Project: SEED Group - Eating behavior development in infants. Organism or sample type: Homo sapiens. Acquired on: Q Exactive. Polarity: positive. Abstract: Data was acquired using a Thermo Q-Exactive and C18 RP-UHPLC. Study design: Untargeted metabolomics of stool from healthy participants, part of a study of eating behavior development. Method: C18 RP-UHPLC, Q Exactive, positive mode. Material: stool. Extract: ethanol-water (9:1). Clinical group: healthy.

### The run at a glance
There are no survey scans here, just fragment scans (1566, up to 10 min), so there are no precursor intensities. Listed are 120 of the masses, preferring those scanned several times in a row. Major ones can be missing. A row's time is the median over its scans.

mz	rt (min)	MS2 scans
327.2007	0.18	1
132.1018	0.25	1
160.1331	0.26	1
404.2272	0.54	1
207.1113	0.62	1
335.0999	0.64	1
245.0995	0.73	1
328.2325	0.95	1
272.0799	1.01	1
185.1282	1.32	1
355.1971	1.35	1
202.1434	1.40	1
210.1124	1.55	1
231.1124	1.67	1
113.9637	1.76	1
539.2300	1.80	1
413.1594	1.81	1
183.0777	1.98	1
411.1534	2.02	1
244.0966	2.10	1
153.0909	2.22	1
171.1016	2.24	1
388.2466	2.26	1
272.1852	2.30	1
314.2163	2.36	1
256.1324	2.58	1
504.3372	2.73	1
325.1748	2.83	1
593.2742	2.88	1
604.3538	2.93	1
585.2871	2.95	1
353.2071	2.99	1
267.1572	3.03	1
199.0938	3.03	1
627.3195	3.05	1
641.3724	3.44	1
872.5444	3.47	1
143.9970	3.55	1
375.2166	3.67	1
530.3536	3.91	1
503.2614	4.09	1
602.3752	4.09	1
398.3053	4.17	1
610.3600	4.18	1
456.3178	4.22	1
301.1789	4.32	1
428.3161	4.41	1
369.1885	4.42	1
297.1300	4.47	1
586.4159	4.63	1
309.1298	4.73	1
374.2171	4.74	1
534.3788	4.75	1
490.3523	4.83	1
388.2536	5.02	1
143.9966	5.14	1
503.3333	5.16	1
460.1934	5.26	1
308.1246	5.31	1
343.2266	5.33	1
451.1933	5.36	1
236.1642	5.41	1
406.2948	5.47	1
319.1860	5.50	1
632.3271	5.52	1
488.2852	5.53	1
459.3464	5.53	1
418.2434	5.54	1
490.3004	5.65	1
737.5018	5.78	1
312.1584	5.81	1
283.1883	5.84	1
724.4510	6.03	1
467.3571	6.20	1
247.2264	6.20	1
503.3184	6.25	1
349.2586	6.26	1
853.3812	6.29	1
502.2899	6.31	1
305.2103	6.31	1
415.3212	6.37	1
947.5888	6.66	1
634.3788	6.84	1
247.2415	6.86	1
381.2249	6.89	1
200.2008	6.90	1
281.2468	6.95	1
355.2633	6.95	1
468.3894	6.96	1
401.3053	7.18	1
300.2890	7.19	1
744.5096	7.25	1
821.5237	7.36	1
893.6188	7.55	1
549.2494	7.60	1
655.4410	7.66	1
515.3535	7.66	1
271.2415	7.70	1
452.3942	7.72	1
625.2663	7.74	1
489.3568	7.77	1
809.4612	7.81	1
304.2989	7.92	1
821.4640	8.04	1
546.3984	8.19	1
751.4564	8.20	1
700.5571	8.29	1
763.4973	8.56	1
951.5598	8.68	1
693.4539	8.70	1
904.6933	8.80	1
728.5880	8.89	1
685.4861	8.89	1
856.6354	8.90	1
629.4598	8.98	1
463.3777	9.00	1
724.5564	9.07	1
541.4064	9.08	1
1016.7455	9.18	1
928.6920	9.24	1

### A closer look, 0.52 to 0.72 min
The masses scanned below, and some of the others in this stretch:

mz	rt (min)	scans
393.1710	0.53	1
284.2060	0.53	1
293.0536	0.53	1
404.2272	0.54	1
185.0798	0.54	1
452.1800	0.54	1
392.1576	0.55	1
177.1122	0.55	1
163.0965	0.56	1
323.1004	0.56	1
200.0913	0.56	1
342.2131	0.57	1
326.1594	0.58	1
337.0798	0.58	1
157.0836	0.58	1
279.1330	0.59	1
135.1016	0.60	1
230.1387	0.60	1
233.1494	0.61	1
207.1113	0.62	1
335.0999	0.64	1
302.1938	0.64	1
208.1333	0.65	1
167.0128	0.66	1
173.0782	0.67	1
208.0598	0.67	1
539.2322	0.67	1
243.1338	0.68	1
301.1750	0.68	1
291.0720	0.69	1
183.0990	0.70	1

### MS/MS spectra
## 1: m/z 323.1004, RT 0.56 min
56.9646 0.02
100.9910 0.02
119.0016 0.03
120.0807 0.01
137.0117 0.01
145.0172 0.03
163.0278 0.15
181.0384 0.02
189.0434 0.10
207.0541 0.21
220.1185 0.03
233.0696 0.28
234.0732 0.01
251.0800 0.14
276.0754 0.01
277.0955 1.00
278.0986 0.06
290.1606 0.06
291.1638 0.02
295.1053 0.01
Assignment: Likely metal adduct ion. Estimated probability 0.51.

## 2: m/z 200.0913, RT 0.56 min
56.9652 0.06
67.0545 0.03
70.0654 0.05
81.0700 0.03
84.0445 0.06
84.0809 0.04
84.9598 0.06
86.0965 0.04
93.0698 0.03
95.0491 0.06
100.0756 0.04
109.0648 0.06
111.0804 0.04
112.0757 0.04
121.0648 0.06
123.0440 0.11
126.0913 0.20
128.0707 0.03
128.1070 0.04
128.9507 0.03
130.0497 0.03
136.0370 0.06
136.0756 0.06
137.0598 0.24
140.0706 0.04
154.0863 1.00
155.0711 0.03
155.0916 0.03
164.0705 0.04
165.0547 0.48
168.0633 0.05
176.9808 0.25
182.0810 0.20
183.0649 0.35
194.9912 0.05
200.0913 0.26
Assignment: Composition C9H14NO4+; not identified further. A better scan would help confirm this. Estimated probability 0.97.
Peak formulas, by exact mass: m/z 200.0913 precursor; m/z 183.0649 C9H11O4+ (loss of NH3); m/z 182.0810 C9H12NO3+ (loss of H2O); m/z 165.0547 C9H9O3+ (loss of H2O + NH3); m/z 154.0863 C8H12NO2+ (loss of CH2O2); m/z 137.0598 C8H9O2+ (loss of CH5NO2); m/z 136.0756 C8H10NO+ (loss of CH2O2 + H2O); m/z 126.0913 C7H12NO+ (loss of C2H2O3); m/z 123.0440 C7H7O2+ (loss of C2H7NO2); m/z 121.0648 C8H9O+ (loss of CH5NO3); m/z 112.0757 C6H10NO+ (loss of C3H4O3); m/z 111.0804 C7H11O+ (loss of C2H3NO3); m/z 109.0648 C7H9O+ (loss of C2H5NO3); m/z 95.0491 C6H7O+; m/z 84.0445 C4H6NO+; m/z 70.0654 C4H8N+

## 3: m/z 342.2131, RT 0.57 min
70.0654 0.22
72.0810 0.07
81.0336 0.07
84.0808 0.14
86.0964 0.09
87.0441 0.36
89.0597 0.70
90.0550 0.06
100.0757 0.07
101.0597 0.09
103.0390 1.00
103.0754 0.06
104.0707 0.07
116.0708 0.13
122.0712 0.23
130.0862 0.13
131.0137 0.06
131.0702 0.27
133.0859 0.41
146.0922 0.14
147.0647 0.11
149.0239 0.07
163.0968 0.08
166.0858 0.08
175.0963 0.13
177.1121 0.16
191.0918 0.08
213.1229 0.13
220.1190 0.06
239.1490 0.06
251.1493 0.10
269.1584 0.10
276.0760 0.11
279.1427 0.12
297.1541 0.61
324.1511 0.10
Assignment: Tentative composition C14H32NO8+. A better scan would help confirm this. Estimated probability 0.70.
Peak formulas, by exact mass: m/z 297.1541 C12H25O8+ (loss of C2H7N); m/z 279.1427 C12H23O7+; m/z 269.1584 C11H25O7+ (loss of C3H7NO); m/z 251.1493 C11H23O6+ (loss of C3H9NO2); m/z 239.1490 C10H23O6+; m/z 177.1121 C8H17O4+; m/z 175.0963 C8H15O4+; m/z 166.0858 C9H12NO2+; m/z 163.0968 C7H15O4+; m/z 149.0239 C8H5O3+; m/z 147.0647 C6H11O4+; m/z 131.0702 C6H11O3+; m/z 103.0754 C5H11O2+; m/z 103.0390 C4H7O3+; m/z 101.0597 C5H9O2+; m/z 89.0597 C4H9O2+; m/z 87.0441 C4H7O2+; m/z 81.0336 C5H5O+

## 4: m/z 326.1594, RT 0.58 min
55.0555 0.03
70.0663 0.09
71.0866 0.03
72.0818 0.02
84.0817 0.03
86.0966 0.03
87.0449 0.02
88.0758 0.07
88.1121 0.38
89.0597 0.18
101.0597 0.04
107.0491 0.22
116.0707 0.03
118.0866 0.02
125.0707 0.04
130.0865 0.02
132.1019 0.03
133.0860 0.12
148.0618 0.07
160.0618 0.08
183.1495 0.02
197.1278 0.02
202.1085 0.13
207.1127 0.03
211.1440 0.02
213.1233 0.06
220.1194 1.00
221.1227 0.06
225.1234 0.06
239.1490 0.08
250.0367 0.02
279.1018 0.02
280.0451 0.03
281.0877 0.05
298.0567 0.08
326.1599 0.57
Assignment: Tentative composition C16H24NO6+. A better scan would help confirm this. Estimated probability 0.65.
Peak formulas, by exact mass: m/z 326.1599 precursor; m/z 202.1085 C9H16NO4+; m/z 107.0491 C7H7O+; m/z 101.0597 C5H9O2+; m/z 89.0597 C4H9O2+; m/z 88.1121 C5H14N+; m/z 88.0758 C4H10NO+

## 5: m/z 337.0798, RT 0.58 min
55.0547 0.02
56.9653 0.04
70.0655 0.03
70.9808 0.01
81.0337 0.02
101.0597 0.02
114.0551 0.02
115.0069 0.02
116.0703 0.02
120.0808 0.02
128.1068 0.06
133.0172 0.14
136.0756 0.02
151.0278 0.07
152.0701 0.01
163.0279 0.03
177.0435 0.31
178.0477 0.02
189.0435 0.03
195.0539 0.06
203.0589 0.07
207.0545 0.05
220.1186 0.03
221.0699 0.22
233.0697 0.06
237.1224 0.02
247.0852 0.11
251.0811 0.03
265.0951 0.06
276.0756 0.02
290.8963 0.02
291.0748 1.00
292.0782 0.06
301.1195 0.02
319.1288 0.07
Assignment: Likely metal adduct ion. Estimated probability 0.57.

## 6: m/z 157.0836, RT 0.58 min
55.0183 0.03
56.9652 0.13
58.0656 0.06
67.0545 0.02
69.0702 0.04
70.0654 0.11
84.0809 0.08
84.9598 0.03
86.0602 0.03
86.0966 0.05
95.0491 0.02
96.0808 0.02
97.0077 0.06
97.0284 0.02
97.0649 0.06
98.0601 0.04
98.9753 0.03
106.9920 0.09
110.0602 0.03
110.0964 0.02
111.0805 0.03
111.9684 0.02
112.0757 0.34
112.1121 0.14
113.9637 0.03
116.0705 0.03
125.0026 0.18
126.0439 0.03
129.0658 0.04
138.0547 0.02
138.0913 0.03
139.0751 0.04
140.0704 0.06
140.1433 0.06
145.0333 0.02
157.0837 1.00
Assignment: By mass alone: 129.0658 C5H9N2O2+, 116.0705 C5H10NO2+, 110.0602 C6H8NO+, 98.0601 C5H8NO+, 86.0602 C4H8NO+, 84.0809 C5H10N+. Often a marker: 84.0809 (lysine or pipecolate immonium); isomers are possible. No confident formula. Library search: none.

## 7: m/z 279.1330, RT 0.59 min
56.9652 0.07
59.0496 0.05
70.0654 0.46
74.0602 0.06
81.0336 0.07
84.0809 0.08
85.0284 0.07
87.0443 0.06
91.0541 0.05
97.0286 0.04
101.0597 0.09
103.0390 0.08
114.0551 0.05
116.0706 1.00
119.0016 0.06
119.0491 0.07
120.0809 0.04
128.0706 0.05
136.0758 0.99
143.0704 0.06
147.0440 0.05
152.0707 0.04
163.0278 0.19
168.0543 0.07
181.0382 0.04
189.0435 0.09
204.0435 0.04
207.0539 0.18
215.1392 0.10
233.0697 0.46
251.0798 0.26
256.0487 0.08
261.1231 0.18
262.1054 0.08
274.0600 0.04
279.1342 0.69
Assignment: C14H19N2O4+; most likely C14H18N2O4 as [M+H]+. No structure assigned. Estimated probability 0.91. Likely class: Carboxylic acids and derivatives.
Peak formulas, by exact mass: m/z 279.1342 precursor; m/z 261.1231 C14H17N2O3+ (loss of H2O); m/z 152.0707 C8H10NO2+; m/z 147.0440 C9H7O2+; m/z 143.0704 C7H11O3+; m/z 136.0758 C8H10NO+; m/z 128.0706 C6H10NO2+; m/z 120.0809 C8H10N+; m/z 119.0491 C8H7O+; m/z 116.0706 C5H10NO2+; m/z 114.0551 C5H8NO2+; m/z 103.0390 C4H7O3+; m/z 101.0597 C5H9O2+; m/z 97.0286 C5H5O2+; m/z 91.0541 C7H7+; m/z 87.0443 C4H7O2+; m/z 85.0284 C4H5O2+; m/z 84.0809 C5H10N+; m/z 81.0336 C5H5O+; m/z 74.0602 C3H8NO+; m/z 70.0654 C4H8N+; m/z 59.0496 C3H7O+

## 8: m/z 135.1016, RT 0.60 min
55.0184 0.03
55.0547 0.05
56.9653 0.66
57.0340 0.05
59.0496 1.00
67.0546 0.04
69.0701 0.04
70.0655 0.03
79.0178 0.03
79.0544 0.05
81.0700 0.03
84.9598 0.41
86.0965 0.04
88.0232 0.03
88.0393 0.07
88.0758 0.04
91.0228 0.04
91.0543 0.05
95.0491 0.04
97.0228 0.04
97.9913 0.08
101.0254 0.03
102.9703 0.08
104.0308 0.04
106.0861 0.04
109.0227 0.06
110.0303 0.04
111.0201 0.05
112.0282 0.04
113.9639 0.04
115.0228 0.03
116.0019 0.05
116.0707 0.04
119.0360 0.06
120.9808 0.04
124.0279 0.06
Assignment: C6H15O3+; most likely C6H14O3 as [M+H]+. No structure assigned. Much of the strong signal is not assigned to this ion.

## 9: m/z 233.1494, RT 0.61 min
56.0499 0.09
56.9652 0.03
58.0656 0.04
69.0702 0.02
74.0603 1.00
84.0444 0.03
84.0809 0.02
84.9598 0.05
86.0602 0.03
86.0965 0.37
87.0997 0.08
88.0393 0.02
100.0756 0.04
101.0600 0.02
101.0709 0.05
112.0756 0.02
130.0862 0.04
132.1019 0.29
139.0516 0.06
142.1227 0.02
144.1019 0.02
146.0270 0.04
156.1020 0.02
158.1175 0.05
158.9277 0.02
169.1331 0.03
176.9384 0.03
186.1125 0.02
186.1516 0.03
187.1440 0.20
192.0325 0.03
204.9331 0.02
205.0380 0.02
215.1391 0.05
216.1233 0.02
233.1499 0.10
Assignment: C10H21N2O4+; most likely C10H20N2O4 as [M+H]+. No structure assigned. Estimated probability 0.96. Likely class: Carboxylic acids and derivatives.
Peak formulas, by exact mass: m/z 233.1499 precursor; m/z 215.1391 C10H19N2O3+ (loss of H2O); m/z 187.1440 C9H19N2O2+ (loss of CH2O2); m/z 158.1175 C8H16NO2+ (loss of C2H5NO2); m/z 132.1019 C6H14NO2+; m/z 130.0862 C6H12NO2+; m/z 101.0709 C4H9N2O+; m/z 86.0965 C5H12N+; m/z 74.0603 C3H8NO+; m/z 56.0499 C3H6N+

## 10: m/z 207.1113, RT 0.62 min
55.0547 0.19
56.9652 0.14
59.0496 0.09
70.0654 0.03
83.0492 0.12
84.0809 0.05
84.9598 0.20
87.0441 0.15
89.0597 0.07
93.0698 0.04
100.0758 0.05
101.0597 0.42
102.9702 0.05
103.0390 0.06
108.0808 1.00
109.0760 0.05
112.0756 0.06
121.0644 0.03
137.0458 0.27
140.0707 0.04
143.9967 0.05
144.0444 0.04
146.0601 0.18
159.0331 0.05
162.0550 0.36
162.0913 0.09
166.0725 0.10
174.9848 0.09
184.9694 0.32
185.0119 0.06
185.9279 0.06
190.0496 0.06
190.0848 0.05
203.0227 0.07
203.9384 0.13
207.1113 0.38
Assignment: Tentative composition C11H15N2O2+. The call may need more than this one scan. Estimated probability 0.71.
Peak formulas, by exact mass: m/z 207.1113 precursor; m/z 162.0913 C10H12NO+ (loss of CH3NO); m/z 162.0550 C9H8NO2+ (loss of C2H7N); m/z 146.0601 C9H8NO+ (loss of C2H7NO); m/z 112.0756 C6H10NO+ (loss of C5H5NO); m/z 109.0760 C6H9N2+ (loss of C5H6O2); m/z 108.0808 C7H10N+ (loss of C4H5NO2); m/z 101.0597 C5H9O2+; m/z 100.0758 C5H10NO+; m/z 87.0441 C4H7O2+; m/z 84.0809 C5H10N+; m/z 83.0492 C5H7O+; m/z 59.0496 C3H7O+; m/z 55.0547 C4H7+

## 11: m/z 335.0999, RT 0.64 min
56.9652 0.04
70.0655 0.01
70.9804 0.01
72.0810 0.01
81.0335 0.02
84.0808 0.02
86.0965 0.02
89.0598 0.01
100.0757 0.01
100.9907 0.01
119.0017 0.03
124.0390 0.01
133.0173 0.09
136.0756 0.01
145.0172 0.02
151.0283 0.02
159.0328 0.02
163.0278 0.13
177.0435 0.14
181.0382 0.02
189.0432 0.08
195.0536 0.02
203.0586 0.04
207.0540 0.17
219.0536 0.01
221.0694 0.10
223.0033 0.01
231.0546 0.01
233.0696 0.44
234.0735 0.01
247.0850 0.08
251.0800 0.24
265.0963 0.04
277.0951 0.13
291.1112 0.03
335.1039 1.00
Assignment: Likely metal adduct ion. Estimated probability 0.61.

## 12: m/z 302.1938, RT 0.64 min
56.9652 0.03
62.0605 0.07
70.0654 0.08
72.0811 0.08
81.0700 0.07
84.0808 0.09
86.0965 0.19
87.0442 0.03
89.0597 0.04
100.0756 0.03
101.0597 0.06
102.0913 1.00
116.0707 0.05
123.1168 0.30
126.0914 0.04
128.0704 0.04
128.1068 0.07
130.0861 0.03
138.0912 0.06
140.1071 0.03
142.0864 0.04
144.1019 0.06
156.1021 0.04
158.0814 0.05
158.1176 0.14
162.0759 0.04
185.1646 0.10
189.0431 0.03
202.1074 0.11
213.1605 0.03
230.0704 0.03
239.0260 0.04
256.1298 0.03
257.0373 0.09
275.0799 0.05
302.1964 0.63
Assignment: By mass alone: 123.1168 C9H15+, 101.0597 C5H9O2+, 86.0965 C5H12N+, 84.0808 C5H10N+, 81.0700 C6H9+, 72.0811 C4H10N+, 70.0654 C4H8N+, 62.0605 C2H8NO+. Often a marker: 86.0965 (leucine or isoleucine immonium); isomers are possible. No confident formula. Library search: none.

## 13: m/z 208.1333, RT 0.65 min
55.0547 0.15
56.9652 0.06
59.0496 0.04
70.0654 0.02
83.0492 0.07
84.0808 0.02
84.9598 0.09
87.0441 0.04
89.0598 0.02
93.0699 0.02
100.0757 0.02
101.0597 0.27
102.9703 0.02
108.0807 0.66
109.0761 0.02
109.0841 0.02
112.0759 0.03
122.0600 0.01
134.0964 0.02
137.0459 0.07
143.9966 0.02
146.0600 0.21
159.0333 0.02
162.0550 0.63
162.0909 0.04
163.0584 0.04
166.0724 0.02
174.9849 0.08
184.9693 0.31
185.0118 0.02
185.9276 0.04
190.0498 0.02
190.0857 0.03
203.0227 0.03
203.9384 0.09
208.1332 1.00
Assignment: Tentative composition C12H18NO2+. Estimated probability 0.69.
Peak formulas, by exact mass: m/z 208.1332 precursor; m/z 162.0909 C10H12NO+ (loss of C2H6O); m/z 146.0600 C9H8NO+; m/z 108.0807 C7H10N+; m/z 101.0597 C5H9O2+; m/z 87.0441 C4H7O2+; m/z 83.0492 C5H7O+; m/z 59.0496 C3H7O+; m/z 55.0547 C4H7+

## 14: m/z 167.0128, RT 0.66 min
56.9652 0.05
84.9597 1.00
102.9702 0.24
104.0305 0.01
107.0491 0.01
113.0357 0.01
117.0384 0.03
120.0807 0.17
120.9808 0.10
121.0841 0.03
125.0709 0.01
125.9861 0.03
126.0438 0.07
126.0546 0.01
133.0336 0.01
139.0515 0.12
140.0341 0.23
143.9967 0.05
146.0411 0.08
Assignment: Probably not a sample metabolite as such: calcium adduct ion, CaC5H7N2O2+. Estimated probability 0.86.

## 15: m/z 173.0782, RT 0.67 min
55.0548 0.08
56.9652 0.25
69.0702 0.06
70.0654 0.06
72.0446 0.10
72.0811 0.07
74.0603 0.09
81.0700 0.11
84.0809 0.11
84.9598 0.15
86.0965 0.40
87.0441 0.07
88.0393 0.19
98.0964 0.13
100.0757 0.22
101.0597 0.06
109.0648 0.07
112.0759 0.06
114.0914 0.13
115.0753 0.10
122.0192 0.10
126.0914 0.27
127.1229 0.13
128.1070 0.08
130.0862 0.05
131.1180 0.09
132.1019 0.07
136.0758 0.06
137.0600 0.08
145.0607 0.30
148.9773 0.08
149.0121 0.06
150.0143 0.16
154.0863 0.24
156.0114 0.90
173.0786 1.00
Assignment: By mass alone: 145.0607 C5H9N2O3+, 101.0597 C5H9O2+, 70.0654 C4H8N+. No confident formula. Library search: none.

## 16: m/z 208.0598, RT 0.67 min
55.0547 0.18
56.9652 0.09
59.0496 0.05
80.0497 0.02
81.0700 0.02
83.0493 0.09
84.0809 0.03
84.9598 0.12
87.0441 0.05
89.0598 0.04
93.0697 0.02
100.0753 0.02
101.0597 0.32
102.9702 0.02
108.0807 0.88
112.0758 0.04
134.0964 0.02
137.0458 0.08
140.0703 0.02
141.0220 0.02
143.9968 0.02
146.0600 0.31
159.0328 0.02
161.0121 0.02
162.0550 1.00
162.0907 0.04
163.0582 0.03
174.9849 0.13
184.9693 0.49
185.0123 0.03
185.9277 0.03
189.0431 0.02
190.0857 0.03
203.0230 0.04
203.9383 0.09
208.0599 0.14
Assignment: Tentative composition C10H10NO4+. Estimated probability 0.83.
Peak formulas, by exact mass: m/z 208.0599 precursor; m/z 162.0550 C9H8NO2+ (loss of CH2O2); m/z 146.0600 C9H8NO+ (loss of CH2O3); m/z 108.0807 C7H10N+ (loss of C3O4); m/z 87.0441 C4H7O2+; m/z 83.0493 C5H7O+; m/z 55.0547 C4H7+

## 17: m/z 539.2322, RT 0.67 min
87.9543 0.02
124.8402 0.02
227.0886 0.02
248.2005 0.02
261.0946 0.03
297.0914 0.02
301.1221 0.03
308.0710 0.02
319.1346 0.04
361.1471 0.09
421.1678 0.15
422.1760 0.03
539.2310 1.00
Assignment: Tentative composition C21H40NaO14+. Estimated probability 0.60.
Peak formulas, by exact mass: m/z 539.2310 precursor; m/z 421.1678 C16H30NaO11+; m/z 361.1471 C14H26NaO9+; m/z 319.1346 C12H24NaO8+; m/z 261.0946 C9H18NaO7+; m/z 227.0886 C9H16NaO5+

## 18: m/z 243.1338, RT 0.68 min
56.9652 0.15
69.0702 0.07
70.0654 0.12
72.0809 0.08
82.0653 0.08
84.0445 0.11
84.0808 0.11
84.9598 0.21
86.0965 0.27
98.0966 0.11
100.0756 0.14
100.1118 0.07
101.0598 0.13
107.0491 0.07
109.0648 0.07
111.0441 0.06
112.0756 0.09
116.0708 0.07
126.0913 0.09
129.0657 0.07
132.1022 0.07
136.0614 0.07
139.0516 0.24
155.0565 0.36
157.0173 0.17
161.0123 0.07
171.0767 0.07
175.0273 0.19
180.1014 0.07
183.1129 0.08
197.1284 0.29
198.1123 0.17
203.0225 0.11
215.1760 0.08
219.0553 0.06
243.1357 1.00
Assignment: Precursor loses CH3NO to 198.1123, CH2O2 to 197.1284, C2H4O2 to 183.1129. By mass alone: 132.1022 C6H14NO2+, 129.0657 C5H9N2O2+, 116.0708 C5H10NO2+, 111.0441 C6H7O2+, 101.0598 C5H9O2+, 100.1118 C6H14N+, 98.0966 C6H12N+, 86.0965 C5H12N+, 84.0808 C5H10N+, 84.0445 C4H6NO+, 82.0653 C5H8N+, 72.0809 C4H10N+, 70.0654 C4H8N+, 69.0702 C5H9+. Often a marker: 86.0965 (leucine or isoleucine immonium), 84.0808 (lysine or pipecolate immonium), 84.0445 (glutamate or glutamine fragment); isomers are possible. No confident formula. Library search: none.

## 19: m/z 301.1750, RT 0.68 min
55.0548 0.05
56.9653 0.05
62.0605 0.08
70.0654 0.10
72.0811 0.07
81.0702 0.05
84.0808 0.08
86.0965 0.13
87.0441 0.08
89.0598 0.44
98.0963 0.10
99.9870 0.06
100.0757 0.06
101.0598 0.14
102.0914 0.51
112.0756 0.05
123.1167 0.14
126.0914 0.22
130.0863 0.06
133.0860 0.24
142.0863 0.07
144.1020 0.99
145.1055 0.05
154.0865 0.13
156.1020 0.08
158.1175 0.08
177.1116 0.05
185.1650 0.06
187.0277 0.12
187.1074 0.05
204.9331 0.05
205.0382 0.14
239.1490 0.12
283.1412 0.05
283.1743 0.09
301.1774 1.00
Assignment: C14H25N2O5+; most likely C14H24N2O5 as [M+H]+. No structure assigned. Estimated probability 0.85. Likely class: Carboxylic acids and derivatives. A better scan would help confirm this.
Peak formulas, by exact mass: m/z 301.1774 precursor; m/z 187.1074 C8H15N2O3+; m/z 185.1650 C10H21N2O+; m/z 177.1116 C8H17O4+; m/z 158.1175 C8H16NO2+; m/z 156.1020 C8H14NO2+; m/z 154.0865 C8H12NO2+; m/z 144.1020 C7H14NO2+; m/z 142.0863 C7H12NO2+; m/z 130.0863 C6H12NO2+; m/z 126.0914 C7H12NO+; m/z 123.1167 C9H15+; m/z 112.0756 C6H10NO+; m/z 102.0914 C5H12NO+; m/z 101.0598 C5H9O2+; m/z 100.0757 C5H10NO+; m/z 98.0963 C6H12N+; m/z 89.0598 C4H9O2+; m/z 87.0441 C4H7O2+; m/z 86.0965 C5H12N+; m/z 84.0808 C5H10N+; m/z 81.0702 C6H9+; m/z 72.0811 C4H10N+; m/z 70.0654 C4H8N+; m/z 62.0605 C2H8NO+; m/z 55.0548 C4H7+

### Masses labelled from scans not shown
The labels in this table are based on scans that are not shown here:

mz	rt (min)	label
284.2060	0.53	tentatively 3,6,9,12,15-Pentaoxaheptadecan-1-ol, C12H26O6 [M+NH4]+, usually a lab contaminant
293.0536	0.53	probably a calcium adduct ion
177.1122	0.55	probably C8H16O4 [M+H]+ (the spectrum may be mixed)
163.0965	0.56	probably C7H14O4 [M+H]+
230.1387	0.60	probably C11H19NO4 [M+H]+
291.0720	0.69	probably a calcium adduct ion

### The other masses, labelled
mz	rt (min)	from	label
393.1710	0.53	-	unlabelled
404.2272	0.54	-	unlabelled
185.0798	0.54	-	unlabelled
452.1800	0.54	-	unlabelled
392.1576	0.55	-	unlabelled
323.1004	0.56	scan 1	probably a metal adduct ion
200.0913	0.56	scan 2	probably C9H14NO4+
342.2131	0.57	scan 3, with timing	probably [2M+NH4]+ of the molecule that gives 163.0965 (C7H14O4)
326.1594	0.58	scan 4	tentatively C16H24NO6+
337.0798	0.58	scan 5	probably a metal adduct ion
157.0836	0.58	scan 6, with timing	probably [M+Na]+ of the molecule that gives 135.1016 (C6H14O3)
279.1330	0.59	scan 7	probably C14H18N2O4 [M+H]+
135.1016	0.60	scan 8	probably C6H14O3 [M+H]+ (the spectrum may be mixed)
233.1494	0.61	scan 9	probably C10H20N2O4 [M+H]+
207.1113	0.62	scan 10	tentatively C11H15N2O2+
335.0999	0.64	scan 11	probably a metal adduct ion
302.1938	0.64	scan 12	unlabelled
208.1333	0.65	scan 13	tentatively C12H18NO2+
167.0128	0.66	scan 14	probably a calcium adduct ion
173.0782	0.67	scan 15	unlabelled
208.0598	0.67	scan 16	tentatively C10H10NO4+
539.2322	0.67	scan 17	tentatively C21H40NaO14+
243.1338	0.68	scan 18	unlabelled
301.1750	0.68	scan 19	probably C14H24N2O5 [M+H]+
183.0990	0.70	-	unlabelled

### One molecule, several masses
- At 0.56 min, 2 masses probably come from one molecule, C7H14O4: 163.0965 [M+H]+ and 342.2131 [2M+NH4]+.
- At 0.60 min, 2 masses probably come from one molecule, C6H14O3: 135.1016 [M+H]+ and 157.0836 [M+Na]+.